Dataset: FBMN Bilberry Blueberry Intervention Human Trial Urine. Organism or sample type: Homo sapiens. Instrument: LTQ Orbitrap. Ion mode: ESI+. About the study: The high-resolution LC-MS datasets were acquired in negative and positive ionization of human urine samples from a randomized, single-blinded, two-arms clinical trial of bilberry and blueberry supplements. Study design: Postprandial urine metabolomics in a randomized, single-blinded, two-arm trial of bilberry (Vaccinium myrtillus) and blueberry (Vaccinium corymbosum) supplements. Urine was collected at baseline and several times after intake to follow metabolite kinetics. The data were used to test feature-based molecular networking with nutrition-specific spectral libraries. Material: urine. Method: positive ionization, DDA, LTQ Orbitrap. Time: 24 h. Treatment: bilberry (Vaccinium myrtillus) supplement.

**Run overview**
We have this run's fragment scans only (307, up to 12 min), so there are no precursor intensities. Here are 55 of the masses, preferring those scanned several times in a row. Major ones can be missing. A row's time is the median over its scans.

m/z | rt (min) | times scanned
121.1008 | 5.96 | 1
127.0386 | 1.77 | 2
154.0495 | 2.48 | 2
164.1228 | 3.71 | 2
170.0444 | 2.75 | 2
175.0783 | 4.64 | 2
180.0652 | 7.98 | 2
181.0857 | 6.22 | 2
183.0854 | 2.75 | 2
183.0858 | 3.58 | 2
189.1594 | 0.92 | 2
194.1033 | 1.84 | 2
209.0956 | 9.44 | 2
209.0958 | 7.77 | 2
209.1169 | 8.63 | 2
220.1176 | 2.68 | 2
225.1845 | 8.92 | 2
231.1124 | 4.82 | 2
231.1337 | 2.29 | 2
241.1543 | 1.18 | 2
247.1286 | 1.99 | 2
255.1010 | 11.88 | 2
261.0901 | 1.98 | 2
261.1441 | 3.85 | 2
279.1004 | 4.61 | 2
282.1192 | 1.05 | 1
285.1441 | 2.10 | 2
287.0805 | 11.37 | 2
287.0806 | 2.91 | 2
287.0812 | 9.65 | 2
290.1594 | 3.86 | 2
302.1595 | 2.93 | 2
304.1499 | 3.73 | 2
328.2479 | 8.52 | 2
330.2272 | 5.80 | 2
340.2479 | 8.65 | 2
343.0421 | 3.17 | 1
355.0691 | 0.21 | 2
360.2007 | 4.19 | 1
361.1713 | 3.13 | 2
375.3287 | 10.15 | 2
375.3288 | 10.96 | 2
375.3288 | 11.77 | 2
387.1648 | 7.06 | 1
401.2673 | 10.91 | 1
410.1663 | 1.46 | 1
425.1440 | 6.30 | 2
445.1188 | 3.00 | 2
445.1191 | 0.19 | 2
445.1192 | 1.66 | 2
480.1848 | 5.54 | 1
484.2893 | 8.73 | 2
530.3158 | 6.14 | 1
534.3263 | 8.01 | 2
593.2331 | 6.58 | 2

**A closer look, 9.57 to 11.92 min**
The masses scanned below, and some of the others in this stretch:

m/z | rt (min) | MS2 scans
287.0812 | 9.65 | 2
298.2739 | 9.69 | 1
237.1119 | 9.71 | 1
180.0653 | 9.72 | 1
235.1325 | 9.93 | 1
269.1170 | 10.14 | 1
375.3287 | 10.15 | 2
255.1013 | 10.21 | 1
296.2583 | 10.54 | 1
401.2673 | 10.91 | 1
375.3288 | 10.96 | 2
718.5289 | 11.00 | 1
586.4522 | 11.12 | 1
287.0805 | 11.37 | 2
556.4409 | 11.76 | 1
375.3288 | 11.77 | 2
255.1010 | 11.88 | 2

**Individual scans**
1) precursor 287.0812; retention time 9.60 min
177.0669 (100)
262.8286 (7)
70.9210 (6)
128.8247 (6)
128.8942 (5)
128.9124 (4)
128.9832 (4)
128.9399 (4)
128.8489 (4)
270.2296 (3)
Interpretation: C9H21O6P2+; most likely C9H20O6P2 as [M+H]+. No structure assigned. A better scan would help confirm this.
Fragment ions: 177.0669 = C7H14O3P+
Chance of each structure for C9H20O6P2 [M+H]+: CCC1(COP(C)(=O)OC)COP(C)(=O)OC1 (0.24) | none of these (0.76)

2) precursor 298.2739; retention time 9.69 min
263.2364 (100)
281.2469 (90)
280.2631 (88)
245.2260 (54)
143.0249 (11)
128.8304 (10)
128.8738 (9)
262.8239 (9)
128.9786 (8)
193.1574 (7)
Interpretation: Ion formula C18H36NO2+; adduct and structure open.
Fragment ions: 245.2260 = C18H29+ | 263.2364 = C18H31O+ | 280.2631 = C18H34NO+ | 281.2469 = C18H33O2+

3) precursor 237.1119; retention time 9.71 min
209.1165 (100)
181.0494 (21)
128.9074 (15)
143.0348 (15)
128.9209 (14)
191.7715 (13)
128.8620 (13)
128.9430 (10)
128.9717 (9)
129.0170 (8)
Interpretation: Tentative composition C13H17O4+.
Fragment ions: 129.0170 = C5H5O4+ | 181.0494 = C9H9O4+ | 209.1165 = C12H17O3+

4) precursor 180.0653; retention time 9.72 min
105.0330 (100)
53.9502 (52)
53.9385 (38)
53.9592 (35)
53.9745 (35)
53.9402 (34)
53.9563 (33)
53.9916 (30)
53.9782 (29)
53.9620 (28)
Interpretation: Ion formula C9H10NO3+; adduct and structure open. A better scan would help confirm this. Some main peaks are unassigned, so the spectrum may be mixed.

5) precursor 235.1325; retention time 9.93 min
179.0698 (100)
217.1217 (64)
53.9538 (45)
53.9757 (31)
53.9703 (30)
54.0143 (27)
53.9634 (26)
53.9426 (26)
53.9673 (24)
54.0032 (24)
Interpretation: Ion formula C14H19O3+; adduct and structure open. Some main peaks are unassigned, so the spectrum may be mixed.

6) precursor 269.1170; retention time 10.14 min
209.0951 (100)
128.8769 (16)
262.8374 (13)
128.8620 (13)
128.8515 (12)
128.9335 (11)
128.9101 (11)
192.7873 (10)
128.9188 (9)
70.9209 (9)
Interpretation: Tentative composition C17H17O3+.
Fragment ions: 209.0951 = C15H13O+

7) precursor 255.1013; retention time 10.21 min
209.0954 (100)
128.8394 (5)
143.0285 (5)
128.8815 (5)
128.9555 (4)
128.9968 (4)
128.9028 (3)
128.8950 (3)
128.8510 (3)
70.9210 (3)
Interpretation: Losses from the precursor: CH2O2 to 209.0954. Candidate ion formulas, none certain: C16H15O3+ 0.24. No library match.

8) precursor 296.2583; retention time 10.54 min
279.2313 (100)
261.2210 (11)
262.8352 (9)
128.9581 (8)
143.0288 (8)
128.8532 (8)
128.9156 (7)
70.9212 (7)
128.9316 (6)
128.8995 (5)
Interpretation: Ion formula C18H34NO2+; adduct and structure open.
Fragment ions: 261.2210 = C18H29O+ | 279.2313 = C18H31O2+

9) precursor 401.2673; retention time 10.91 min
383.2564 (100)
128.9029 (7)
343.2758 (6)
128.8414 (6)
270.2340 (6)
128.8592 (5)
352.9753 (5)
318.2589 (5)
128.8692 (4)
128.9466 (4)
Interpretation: Tentative composition C25H37O4+. A better scan would help confirm this.
Fragment ions: 383.2564 = C25H35O3+

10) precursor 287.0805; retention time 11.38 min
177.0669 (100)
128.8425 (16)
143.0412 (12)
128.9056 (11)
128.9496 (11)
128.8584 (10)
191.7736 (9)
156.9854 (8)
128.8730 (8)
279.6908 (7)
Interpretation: Tentatively CCC1(COP(C)(=O)OC)COP(C)(=O)OC1 (C9H20O6P2, [M+H]+).
Fragment ions: 177.0669 = C7H14O3P+
Chance of each structure for C9H20O6P2 [M+H]+: CCC1(COP(C)(=O)OC)COP(C)(=O)OC1 (0.57) | none of these (0.43)

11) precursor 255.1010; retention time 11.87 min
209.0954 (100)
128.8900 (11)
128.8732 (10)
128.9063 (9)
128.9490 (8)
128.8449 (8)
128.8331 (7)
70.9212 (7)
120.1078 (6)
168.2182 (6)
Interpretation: C16H15O3+; most likely C16H14O3 as [M+H]+. No structure assigned.
Fragment ions: 209.0954 = C15H13O+
Chance of each structure for C16H14O3 [M+H]+: Ketoprofen, CC(C(=O)O)c1cccc(C(=O)c2ccccc2)c1 (0.17) | none of these (0.83)

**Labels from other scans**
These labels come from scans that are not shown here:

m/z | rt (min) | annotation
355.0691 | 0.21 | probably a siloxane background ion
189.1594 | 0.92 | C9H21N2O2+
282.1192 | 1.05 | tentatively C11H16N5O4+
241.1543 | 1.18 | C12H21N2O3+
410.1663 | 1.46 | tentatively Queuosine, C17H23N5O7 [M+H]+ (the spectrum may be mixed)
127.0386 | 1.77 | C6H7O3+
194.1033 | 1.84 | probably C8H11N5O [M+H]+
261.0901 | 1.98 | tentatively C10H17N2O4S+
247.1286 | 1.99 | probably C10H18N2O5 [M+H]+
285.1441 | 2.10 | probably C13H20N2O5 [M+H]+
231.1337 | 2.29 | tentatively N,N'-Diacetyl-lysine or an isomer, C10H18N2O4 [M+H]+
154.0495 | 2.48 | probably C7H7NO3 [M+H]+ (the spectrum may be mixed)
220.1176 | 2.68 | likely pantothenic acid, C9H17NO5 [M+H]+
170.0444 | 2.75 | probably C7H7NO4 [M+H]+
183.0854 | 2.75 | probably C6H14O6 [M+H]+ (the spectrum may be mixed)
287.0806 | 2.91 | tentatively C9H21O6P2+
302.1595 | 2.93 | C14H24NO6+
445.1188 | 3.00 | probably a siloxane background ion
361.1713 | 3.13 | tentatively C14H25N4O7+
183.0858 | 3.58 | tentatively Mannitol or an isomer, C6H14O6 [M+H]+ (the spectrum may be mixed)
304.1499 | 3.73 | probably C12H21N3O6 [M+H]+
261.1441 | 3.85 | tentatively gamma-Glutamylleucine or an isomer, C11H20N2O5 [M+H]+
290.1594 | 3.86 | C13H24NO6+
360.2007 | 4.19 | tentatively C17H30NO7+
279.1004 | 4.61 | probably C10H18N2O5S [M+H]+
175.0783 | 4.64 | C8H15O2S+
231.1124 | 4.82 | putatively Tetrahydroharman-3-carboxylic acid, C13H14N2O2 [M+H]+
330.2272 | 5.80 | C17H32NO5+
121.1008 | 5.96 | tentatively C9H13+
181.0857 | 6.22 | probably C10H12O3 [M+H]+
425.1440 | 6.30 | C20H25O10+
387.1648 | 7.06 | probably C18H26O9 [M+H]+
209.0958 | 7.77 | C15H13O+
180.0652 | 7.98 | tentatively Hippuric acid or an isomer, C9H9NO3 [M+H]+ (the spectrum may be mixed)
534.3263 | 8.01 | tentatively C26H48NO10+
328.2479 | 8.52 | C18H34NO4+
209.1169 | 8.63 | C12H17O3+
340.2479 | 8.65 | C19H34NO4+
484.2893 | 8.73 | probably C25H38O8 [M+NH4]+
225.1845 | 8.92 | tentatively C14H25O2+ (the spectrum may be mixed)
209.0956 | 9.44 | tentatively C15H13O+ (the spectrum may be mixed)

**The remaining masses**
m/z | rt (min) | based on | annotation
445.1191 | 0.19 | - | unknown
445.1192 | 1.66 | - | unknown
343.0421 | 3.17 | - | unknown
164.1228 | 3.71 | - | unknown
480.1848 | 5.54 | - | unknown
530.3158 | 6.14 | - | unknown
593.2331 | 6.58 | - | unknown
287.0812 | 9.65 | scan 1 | probably C9H20O6P2 [M+H]+
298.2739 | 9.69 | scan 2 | C18H36NO2+
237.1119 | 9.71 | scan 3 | tentatively C13H17O4+
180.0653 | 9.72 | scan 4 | probably C9H10NO3+ (the spectrum may be mixed)
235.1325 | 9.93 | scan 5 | probably C14H19O3+ (the spectrum may be mixed)
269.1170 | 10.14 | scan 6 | tentatively C17H17O3+
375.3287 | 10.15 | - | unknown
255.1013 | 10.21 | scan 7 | unknown
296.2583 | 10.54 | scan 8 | C18H34NO2+
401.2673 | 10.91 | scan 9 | tentatively C25H37O4+
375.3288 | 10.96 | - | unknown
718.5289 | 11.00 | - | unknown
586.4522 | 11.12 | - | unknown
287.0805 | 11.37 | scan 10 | tentatively CCC1(COP(C)(=O)OC)COP(C)(=O)OC1, C9H20O6P2 [M+H]+, usually a lab contaminant
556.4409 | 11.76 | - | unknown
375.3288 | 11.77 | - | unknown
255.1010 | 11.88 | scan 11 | probably C16H14O3 [M+H]+